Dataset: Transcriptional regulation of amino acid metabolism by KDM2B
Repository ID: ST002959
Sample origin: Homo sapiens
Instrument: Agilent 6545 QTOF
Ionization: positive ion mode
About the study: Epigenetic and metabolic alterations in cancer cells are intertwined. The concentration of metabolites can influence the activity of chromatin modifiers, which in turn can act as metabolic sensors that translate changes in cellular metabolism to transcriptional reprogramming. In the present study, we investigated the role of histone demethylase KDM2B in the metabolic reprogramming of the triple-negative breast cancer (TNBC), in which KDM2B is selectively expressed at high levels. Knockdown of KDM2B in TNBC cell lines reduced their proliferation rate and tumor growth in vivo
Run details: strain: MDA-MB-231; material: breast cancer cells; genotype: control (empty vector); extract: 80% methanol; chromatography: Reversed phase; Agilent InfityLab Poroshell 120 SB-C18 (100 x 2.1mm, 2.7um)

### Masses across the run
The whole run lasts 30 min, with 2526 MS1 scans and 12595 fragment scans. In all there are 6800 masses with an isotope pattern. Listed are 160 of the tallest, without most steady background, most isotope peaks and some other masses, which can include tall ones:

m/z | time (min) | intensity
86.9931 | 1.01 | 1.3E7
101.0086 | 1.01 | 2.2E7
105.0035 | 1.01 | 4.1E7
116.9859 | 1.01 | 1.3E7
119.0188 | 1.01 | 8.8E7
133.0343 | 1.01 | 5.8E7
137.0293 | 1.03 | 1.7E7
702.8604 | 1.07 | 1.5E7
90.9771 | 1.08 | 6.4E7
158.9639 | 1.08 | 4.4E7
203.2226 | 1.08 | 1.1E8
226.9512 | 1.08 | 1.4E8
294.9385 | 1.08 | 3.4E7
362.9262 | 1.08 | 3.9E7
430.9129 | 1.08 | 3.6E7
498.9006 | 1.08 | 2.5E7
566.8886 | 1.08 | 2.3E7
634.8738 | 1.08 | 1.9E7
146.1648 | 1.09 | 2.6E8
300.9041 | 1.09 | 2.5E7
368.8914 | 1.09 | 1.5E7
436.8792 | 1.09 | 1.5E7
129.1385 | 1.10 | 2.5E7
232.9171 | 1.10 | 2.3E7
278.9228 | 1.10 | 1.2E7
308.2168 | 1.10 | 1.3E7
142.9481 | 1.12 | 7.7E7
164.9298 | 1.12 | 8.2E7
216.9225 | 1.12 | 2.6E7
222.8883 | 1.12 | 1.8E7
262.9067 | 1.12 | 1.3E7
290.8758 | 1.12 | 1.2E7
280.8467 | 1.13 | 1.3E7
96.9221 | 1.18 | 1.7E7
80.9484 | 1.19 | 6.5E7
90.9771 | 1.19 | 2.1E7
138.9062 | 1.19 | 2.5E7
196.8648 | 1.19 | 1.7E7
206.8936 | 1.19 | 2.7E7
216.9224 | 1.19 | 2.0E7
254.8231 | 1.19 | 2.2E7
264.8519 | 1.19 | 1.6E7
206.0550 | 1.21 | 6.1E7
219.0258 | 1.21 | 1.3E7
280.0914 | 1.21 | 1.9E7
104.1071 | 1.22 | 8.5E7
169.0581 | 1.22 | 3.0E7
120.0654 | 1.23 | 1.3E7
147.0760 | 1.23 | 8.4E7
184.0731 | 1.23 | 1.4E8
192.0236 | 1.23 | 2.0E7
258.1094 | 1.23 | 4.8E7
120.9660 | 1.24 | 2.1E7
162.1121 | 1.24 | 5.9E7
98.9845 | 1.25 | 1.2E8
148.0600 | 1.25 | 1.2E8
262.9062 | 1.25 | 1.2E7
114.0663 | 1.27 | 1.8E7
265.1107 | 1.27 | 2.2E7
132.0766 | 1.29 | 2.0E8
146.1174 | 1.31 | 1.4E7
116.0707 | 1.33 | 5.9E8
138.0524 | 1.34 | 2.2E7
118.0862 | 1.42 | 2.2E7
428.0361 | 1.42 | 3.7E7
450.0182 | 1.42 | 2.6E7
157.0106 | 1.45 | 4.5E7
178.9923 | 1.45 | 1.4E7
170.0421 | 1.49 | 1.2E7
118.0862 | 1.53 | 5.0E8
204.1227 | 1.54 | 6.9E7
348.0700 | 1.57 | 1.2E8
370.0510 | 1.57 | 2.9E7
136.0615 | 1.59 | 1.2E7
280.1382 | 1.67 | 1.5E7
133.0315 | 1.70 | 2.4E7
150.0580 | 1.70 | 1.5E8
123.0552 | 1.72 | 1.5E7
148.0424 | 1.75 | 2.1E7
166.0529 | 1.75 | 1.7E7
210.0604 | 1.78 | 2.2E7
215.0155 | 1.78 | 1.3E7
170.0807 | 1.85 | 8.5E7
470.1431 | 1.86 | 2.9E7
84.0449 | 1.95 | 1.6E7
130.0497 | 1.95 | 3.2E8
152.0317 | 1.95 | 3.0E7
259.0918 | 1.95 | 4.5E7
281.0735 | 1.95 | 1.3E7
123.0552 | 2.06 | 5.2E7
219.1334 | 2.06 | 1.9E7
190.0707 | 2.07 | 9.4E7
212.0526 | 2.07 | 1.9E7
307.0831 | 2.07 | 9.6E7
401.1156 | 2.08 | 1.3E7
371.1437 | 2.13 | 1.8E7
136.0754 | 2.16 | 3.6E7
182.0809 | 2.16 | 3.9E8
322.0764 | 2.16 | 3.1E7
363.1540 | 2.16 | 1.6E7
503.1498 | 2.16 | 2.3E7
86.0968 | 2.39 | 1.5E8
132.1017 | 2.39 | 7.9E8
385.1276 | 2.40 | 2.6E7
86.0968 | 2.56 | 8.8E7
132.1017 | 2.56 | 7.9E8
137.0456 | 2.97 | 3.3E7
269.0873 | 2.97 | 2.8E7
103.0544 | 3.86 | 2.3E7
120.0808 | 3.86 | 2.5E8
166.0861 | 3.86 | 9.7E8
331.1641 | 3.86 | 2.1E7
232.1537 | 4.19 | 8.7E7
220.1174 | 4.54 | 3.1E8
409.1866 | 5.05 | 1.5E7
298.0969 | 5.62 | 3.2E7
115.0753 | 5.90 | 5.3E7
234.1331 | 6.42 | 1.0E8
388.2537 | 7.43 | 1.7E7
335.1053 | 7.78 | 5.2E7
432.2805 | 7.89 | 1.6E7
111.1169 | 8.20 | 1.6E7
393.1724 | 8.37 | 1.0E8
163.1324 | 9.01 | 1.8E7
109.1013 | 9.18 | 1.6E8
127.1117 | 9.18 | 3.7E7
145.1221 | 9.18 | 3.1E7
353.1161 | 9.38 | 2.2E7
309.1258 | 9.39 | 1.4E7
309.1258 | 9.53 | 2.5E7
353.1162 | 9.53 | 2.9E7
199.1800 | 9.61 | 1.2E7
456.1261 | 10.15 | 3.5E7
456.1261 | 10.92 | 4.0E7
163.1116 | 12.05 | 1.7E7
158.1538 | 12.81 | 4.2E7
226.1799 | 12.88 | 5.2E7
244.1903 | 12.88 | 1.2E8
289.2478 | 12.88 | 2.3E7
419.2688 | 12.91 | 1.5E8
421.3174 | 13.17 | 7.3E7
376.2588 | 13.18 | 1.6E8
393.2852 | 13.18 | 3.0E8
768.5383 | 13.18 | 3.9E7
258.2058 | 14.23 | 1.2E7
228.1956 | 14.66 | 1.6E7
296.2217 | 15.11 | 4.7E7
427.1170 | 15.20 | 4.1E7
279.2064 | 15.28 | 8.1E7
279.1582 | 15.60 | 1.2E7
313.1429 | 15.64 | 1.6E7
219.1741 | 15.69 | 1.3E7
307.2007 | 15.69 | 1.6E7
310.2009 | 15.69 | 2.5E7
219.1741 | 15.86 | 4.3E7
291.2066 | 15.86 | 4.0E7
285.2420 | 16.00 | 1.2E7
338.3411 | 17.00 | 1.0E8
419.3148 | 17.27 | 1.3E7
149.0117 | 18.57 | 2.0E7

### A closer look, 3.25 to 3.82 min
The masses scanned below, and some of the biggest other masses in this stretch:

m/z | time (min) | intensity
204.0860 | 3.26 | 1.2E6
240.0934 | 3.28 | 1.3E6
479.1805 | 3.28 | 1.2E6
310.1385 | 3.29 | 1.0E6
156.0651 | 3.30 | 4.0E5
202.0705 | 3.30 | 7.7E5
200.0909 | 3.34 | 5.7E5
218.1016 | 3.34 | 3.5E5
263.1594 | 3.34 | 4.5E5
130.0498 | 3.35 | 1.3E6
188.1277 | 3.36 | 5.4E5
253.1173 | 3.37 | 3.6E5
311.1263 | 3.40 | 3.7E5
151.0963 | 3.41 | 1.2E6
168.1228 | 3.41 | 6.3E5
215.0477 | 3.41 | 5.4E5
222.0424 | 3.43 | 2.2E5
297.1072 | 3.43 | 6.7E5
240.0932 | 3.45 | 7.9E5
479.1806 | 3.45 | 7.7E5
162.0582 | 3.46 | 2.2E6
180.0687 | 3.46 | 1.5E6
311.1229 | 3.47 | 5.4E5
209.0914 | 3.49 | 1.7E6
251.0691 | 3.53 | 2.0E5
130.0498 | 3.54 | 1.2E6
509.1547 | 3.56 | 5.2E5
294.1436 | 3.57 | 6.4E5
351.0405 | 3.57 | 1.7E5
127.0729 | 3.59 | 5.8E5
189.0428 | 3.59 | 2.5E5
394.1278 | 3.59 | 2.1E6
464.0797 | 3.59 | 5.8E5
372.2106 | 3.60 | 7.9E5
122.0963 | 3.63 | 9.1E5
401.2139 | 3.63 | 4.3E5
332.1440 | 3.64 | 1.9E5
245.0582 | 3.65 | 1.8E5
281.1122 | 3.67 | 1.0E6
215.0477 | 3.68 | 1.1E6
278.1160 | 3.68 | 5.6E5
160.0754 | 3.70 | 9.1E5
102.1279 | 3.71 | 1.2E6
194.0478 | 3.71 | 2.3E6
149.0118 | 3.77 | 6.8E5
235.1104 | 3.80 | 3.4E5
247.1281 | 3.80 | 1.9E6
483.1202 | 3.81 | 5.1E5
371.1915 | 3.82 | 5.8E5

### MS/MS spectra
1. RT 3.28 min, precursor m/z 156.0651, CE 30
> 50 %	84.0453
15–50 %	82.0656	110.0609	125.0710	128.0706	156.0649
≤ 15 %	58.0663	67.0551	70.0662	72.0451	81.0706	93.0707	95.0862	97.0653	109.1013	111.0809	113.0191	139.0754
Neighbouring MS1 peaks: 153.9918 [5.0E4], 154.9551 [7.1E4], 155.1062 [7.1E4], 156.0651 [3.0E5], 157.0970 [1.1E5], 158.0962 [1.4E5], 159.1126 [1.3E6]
Ion formula C7H10NO3+; adduct and structure open.
Peak assignments:
  58.0663 C3H8N+ (loss of C4H2O3)
  67.0551 C5H7+ (loss of C2H3NO3)
  81.0706 C6H9+ (loss of CHNO3)
  82.0656 C5H8N+ (loss of C2H2O3)
  84.0453 C4H6NO+ (loss of C3H4O2)
  97.0653 C6H9O+ (loss of CHNO2)
  110.0609 C6H8NO+ (loss of CH2O2)
  128.0706 C6H10NO2+ (loss of CO)
  156.0649 precursor

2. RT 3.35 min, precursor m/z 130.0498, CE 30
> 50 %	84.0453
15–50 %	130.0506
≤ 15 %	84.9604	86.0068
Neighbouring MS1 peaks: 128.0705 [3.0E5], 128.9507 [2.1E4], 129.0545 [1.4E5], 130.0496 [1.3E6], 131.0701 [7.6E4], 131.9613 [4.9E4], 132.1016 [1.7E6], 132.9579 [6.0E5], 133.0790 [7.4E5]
Ion formula C5H8NO3+; adduct and structure open. Likely class: Carboxylic acids and derivatives.
Peak assignments:
  84.0453 C4H6NO+ (loss of CH2O2)
  130.0506 precursor

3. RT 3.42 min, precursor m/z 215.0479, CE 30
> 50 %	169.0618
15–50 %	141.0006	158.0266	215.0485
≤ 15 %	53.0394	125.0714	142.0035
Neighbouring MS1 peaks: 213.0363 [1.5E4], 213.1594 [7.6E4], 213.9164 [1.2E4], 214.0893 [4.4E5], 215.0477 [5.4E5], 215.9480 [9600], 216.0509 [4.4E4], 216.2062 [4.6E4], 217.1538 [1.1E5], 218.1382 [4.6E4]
Ion formula C8H11N2O3S+; adduct and structure open.
Peak assignments:
  125.0714 C6H9N2O+ (loss of C2H2O2S)
  141.0006 C6H5O2S+ (loss of C2H6N2O)
  158.0266 C6H8NO2S+ (loss of C2H3NO)
  169.0618 C7H9N2O3+ (loss of CH2S)
  215.0485 precursor

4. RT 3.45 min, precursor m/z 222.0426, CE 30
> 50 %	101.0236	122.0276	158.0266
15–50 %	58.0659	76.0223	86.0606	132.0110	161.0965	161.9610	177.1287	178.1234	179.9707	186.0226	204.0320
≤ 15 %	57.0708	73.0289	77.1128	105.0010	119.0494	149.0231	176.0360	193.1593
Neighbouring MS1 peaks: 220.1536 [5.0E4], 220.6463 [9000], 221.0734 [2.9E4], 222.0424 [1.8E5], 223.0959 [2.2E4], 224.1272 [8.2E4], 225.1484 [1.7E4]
C7H12NO5S+; most likely C7H11NO5S as [M+H]+. No structure assigned. Likely class: Carboxylic acids and derivatives.
Peak assignments:
  57.0708 C4H9+
  58.0659 C3H8N+
  73.0289 C3H5O2+
  76.0223 C2H6NS+
  86.0606 C4H8NO+
  101.0236 C4H5O3+
  105.0010 C3H5O2S+
  122.0276 C3H8NO2S+
  132.0110 C4H6NO2S+ (loss of C3H6O3)
  158.0266 C6H8NO2S+ (loss of CH2O2 + H2O)
  186.0226 C7H8NO3S+ (loss of 2 H2O)
Ranked candidates for C7H11NO5S [M+H]+:
  O=C(O)CCC(=O)NC(CS)C(=O)O (in silico): 0.20
  none of these: 0.80

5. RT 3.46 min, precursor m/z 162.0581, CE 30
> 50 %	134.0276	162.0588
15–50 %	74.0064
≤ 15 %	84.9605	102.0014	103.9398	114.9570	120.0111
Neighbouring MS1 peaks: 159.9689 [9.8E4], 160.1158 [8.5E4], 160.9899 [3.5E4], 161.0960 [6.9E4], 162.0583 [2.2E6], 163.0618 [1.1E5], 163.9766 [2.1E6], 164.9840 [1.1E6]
Ion formula C6H12NO2S+; adduct and structure open. This ion alone may not settle the call.
Peak assignments:
  74.0064 C2H4NS+ (loss of C4H8O2)
  102.0014 C3H4NOS+ (loss of C3H8O)
  134.0276 C4H8NO2S+ (loss of C2H4)
  162.0588 precursor

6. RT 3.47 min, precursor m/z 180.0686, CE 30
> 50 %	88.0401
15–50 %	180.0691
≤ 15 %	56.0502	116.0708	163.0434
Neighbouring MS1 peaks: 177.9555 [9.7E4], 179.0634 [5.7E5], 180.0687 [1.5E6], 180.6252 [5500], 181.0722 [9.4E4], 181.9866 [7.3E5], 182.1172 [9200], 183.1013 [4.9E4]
C6H14NO3S+; most likely C6H13NO3S as [M+H]+. No structure assigned. Likely class: Carboxylic acids and derivatives.
Peak assignments:
  56.0502 C3H6N+
  88.0401 C3H6NO2+ (loss of C3H8OS)
  116.0708 C5H10NO2+ (loss of CH4OS)
  163.0434 C6H11O3S+ (loss of NH3)
  180.0691 precursor

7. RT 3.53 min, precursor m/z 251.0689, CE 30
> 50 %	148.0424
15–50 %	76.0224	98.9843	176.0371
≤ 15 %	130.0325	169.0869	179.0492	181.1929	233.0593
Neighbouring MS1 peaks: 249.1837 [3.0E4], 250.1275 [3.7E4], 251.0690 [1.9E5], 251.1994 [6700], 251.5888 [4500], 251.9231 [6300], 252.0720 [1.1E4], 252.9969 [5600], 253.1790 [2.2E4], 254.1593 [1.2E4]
C8H15N2O5S+; most likely C8H14N2O5S as [M+H]+. No structure assigned. Likely class: Carboxylic acids and derivatives.
Peak assignments:
  76.0224 C2H6NS+
  130.0325 C5H8NOS+
  148.0424 C5H10NO2S+
  233.0593 C8H13N2O4S+ (loss of H2O)
Ranked candidates for C8H14N2O5S [M+H]+:
  CC(O)C(=O)NC(CS)C(=O)NCC(=O)O (in silico): 0.21
  none of these: 0.79

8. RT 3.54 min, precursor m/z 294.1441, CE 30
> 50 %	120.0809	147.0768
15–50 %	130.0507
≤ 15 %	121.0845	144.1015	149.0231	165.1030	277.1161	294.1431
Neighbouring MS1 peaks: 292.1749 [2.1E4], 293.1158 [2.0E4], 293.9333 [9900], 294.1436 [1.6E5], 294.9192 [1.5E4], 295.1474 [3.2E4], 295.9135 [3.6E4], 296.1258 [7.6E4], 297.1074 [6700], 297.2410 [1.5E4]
[M+H]+ of C14H19N3O4. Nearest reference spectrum Phe-Gln, NC(=O)CCC(NC(=O)C(N)Cc1ccccc1)C(=O)O; the fit is partial, so an isomer is as likely. Compound class: Organic acids and derivatives / Carboxylic acids and derivatives.
Peak assignments:
  120.0809 C8H10N+
  130.0507 C5H8NO3+
  147.0768 C5H11N2O3+
  165.1030 C9H13N2O+
  294.1431 precursor

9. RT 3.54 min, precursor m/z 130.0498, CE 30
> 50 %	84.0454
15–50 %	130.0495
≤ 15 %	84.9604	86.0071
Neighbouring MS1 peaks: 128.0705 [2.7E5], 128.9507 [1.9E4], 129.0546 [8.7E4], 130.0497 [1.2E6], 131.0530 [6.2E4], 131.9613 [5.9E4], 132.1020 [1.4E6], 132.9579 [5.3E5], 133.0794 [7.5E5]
Ion formula C5H8NO3+; adduct and structure open. Likely class: Carboxylic acids and derivatives.
Peak assignments:
  84.0454 C4H6NO+ (loss of CH2O2)
  130.0495 precursor

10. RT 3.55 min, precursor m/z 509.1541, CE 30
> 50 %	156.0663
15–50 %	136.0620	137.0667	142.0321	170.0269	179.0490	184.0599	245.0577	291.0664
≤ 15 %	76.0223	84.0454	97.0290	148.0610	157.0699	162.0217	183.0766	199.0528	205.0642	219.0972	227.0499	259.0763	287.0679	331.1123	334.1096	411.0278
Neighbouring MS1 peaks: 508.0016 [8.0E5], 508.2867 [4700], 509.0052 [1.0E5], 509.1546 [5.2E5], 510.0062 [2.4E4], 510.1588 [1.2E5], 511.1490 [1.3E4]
C18H29N4O11S+; most likely C18H28N4O11S as [M+H]+. No structure assigned. Likely class: Carboxylic acids and derivatives.
Peak assignments:
  76.0223 C2H6NS+
  84.0454 C4H6NO+
  142.0321 C6H8NOS+
  148.0610 C5H10NO4+
  156.0663 C7H10NO3+
  170.0269 C7H8NO2S+
  183.0766 C8H11N2O3+
  184.0599 C6H8N4O3+•
  291.0664 C10H15N2O6S+
  331.1123 C17H19N2O3S+
  334.1096 C8H20N3O11+

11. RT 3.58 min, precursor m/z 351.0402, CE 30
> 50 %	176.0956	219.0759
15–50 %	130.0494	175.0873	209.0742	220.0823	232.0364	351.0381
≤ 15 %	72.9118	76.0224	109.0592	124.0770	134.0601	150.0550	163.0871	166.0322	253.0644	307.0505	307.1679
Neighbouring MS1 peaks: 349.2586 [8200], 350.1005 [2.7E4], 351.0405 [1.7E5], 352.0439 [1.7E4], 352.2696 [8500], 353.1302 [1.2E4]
Best ion formula, uncertain: C11H16N2O7PS+.

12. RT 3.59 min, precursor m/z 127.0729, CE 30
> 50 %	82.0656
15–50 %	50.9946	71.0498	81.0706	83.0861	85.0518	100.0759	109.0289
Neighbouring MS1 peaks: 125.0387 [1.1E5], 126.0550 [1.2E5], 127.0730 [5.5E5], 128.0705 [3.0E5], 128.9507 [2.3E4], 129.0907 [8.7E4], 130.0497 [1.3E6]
By mass alone: 82.0656 C5H8N+, 71.0498 C4H7O+. No formula scored well. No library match.

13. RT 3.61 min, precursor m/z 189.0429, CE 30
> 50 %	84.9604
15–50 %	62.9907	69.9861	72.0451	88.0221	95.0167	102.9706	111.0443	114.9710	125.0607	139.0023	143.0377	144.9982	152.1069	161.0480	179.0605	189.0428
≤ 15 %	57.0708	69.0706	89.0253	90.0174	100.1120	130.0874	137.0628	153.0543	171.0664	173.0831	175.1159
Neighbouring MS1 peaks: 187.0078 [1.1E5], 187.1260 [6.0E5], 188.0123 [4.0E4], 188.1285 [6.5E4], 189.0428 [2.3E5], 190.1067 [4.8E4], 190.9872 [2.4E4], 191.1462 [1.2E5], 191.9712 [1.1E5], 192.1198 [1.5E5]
Neutral losses: CO to 161.0480, CH2O2 to 143.0377. By mass alone: 111.0443 C6H7O2+, 72.0451 C3H6NO+, 69.0706 C5H9+. No formula scored well. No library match.

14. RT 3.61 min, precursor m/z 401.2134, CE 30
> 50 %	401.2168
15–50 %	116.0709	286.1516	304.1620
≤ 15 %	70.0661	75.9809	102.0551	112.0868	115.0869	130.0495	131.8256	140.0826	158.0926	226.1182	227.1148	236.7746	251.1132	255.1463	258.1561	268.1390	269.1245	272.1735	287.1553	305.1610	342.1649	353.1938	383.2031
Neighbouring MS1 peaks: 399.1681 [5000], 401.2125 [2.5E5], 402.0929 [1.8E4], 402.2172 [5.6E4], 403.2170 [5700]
C16H29N6O6+; most likely C16H28N6O6 as [M+H]+. No structure assigned. Likely class: Polypeptides.
Peak assignments:
  70.0661 C4H8N+
  102.0551 C4H8NO2+
  112.0868 C5H10N3+
  115.0869 C5H11N2O+
  116.0709 C5H10NO2+
  130.0495 C5H8NO3+
  140.0826 C6H10N3O+
  158.0926 C6H12N3O2+
  227.1148 C9H15N4O3+
  255.1463 C11H19N4O3+
  258.1561 C10H20N5O3+
  269.1245 C11H17N4O4+
  286.1516 C11H20N5O4+
  304.1620 C11H22N5O5+ (loss of C5H7NO)
  305.1610 C15H21N4O3+
  342.1649 C13H22N6O5+•
  353.1938 C15H25N6O4+ (loss of CH4O2)
  401.2168 precursor

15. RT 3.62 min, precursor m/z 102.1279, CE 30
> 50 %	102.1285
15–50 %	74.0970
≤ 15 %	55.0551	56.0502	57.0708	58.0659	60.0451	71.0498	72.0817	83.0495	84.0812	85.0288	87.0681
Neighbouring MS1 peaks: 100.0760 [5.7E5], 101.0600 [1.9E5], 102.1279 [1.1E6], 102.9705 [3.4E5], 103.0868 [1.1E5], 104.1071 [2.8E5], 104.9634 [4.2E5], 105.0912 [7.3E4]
C6H16N+; most likely C6H15N as [M+H]+. No structure assigned. Likely class: Organonitrogen compounds.
Peak assignments:
  55.0551 C4H7+
  57.0708 C4H9+ (loss of C2H7N)
  58.0659 C3H8N+ (loss of C3H8)
  72.0817 C4H10N+ (loss of C2H6)
  74.0970 C4H12N+ (loss of C2H4)
  102.1285 precursor
Ranked candidates for C6H15N [M+H]+:
  Triethylamine, CCN(CC)CC: 0.52
  hexylamine, CCCCCCN: 0.05
  none of these: 0.43

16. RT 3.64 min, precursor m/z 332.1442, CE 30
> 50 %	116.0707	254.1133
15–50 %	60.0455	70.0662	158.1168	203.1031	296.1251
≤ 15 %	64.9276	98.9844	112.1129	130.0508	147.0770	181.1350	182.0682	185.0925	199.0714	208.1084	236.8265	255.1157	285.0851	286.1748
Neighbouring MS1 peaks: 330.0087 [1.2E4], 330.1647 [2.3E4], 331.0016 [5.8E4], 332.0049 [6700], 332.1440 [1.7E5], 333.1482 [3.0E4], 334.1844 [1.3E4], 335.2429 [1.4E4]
C13H22N3O7+; most likely C13H21N3O7 as [M+H]+. No structure assigned.
Peak assignments:
  60.0455 C2H6NO+
  70.0662 C4H8N+
  112.1129 C7H14N+
  116.0707 C5H10NO2+
  130.0508 C5H8NO3+
  147.0770 C5H11N2O3+
  185.0925 C8H13N2O3+
  199.0714 C8H11N2O4+
  203.1031 C8H15N2O4+
  208.1084 C10H14N3O2+
  296.1251 C13H18N3O5+ (loss of 2 H2O)

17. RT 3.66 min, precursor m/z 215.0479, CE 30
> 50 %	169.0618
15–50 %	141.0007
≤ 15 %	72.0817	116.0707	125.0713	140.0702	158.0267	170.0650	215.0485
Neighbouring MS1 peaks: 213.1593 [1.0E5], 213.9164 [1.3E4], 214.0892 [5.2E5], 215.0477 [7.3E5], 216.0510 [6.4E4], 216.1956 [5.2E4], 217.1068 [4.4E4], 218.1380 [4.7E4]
C8H11N2O3S+; most likely C8H10N2O3S as [M+H]+. No structure assigned.
Peak assignments:
  116.0707 C5H10NO2+ (loss of C3HNOS)
  125.0713 C6H9N2O+ (loss of C2H2O2S)
  140.0702 C7H10NO2+ (loss of CHNOS)
  141.0007 C6H5O2S+ (loss of C2H6N2O)
  158.0267 C6H8NO2S+ (loss of C2H3NO)
  169.0618 C7H9N2O3+ (loss of CH2S)
  215.0485 precursor
Ranked candidates for C8H10N2O3S [M+H]+:
  1-(benzenesulfonyl)-3-methylurea, CNC(=O)NS(=O)(=O)c1ccccc1: 0.53
  none of these: 0.47

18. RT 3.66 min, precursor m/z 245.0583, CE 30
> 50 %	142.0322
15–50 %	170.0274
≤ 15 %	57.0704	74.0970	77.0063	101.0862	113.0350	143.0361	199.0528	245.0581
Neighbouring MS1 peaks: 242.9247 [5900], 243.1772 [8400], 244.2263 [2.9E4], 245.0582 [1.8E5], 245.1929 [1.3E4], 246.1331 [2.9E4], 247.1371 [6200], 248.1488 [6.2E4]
Ion formula C9H13N2O4S+; adduct and structure open. Likely class: Carboxylic acids and derivatives.
Peak assignments:
  77.0063 C2H5OS+
  113.0350 C4H5N2O2+
  142.0322 C6H8NOS+
  170.0274 C7H8NO2S+ (loss of C2H5NO2)
  245.0581 precursor

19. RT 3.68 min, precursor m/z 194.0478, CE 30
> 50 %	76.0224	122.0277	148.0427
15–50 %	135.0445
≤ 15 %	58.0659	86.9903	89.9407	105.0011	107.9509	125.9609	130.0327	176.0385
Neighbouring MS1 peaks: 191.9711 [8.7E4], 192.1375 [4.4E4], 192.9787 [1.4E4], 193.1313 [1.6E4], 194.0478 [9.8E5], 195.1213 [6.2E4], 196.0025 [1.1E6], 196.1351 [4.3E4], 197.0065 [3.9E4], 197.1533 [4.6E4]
C6H12NO4S+; most likely C6H11NO4S as [M+H]+. No structure assigned. Likely class: Carboxylic acids and derivatives.
Peak assignments:
  58.0659 C3H8N+
  76.0224 C2H6NS+
  105.0011 C3H5O2S+ (loss of C3H7NO2)
  122.0277 C3H8NO2S+ (loss of C3H4O2)
  130.0327 C5H8NOS+ (loss of CH2O2 + H2O)
  148.0427 C5H10NO2S+ (loss of CH2O2)
  176.0385 C6H10NO3S+ (loss of H2O)
Ranked candidates for C6H11NO4S [M+H]+:
  Lactoylcysteine, CC(O)C(=O)NC(CS)C(=O)O: 0.44
  O=C(CCO)NC(CS)C(=O)O: 0.07
  none of these: 0.49

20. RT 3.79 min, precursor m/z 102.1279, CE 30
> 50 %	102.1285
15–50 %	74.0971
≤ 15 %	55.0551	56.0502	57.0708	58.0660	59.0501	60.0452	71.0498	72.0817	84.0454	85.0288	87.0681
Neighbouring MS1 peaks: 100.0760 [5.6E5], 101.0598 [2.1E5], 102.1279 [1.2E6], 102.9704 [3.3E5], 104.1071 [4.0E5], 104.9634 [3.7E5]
C6H16N+; most likely C6H15N as [M+H]+. No structure assigned. Likely class: Organonitrogen compounds.
Peak assignments:
  55.0551 C4H7+
  57.0708 C4H9+ (loss of C2H7N)
  58.0660 C3H8N+ (loss of C3H8)
  72.0817 C4H10N+ (loss of C2H6)
  74.0971 C4H12N+ (loss of C2H4)
  102.1285 precursor
Ranked candidates for C6H15N [M+H]+:
  Triethylamine, CCN(CC)CC: 0.52
  hexylamine, CCCCCCN: 0.05
  none of these: 0.43

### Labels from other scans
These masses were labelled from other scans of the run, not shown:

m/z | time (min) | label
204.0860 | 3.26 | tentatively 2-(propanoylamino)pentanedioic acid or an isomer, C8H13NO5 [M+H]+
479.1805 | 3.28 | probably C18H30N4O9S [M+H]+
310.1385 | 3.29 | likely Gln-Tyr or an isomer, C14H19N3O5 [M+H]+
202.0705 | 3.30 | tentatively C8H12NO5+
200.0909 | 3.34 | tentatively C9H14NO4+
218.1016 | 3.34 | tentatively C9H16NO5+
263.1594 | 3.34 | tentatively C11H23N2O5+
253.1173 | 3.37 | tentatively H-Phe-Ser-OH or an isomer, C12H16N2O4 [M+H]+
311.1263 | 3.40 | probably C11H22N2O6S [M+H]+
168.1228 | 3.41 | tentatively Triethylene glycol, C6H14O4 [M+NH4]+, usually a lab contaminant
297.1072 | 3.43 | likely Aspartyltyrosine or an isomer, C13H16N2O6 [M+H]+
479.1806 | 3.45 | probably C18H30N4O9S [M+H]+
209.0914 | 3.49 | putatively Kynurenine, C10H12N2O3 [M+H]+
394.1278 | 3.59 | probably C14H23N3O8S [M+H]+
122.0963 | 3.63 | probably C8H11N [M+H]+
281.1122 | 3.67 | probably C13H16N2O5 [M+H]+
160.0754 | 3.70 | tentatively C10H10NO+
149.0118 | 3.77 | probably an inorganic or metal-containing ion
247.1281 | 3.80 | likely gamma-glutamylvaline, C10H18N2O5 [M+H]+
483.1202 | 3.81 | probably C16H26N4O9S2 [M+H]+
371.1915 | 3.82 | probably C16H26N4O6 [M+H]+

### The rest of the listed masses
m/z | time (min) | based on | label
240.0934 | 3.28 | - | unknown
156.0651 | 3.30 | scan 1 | C7H10NO3+
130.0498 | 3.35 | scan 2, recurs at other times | C5H8NO3+ (perhaps background, or a peak's tail)
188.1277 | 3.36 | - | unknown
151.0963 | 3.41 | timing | probably [M+H]+ of the molecule that gives 168.1228 (tentatively Triethylene glycol), usually a lab contaminant
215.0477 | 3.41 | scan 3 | C8H11N2O3S+
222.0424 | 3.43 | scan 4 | probably C7H11NO5S [M+H]+
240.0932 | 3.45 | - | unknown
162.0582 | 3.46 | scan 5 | probably C6H12NO2S+
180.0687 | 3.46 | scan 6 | probably C6H13NO3S [M+H]+
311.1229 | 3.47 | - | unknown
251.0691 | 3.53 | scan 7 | probably C8H14N2O5S [M+H]+
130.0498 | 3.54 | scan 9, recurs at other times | C5H8NO3+ (perhaps background, or a peak's tail)
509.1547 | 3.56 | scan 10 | probably C18H28N4O11S [M+H]+
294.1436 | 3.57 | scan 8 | tentatively Phe-Gln or an isomer, C14H19N3O4 [M+H]+
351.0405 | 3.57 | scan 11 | tentatively C11H16N2O7PS+
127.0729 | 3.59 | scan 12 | unknown
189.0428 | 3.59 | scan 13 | unknown
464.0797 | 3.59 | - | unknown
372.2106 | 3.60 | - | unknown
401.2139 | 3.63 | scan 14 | probably C16H28N6O6 [M+H]+
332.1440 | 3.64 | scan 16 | probably C13H21N3O7 [M+H]+
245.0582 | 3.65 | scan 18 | C9H13N2O4S+
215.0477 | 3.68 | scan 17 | probably C8H10N2O3S [M+H]+
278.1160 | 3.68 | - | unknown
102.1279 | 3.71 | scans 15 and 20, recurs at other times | probably C6H15N [M+H]+ (perhaps background, or a peak's tail)
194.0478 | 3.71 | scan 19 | probably C6H11NO4S [M+H]+
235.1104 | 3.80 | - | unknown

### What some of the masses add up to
- At 3.41 min, 2 masses probably come from one molecule, tentatively Triethylene glycol (C6H14O4), usually a lab contaminant: 168.1228 [M+NH4]+ and 151.0963 [M+H]+.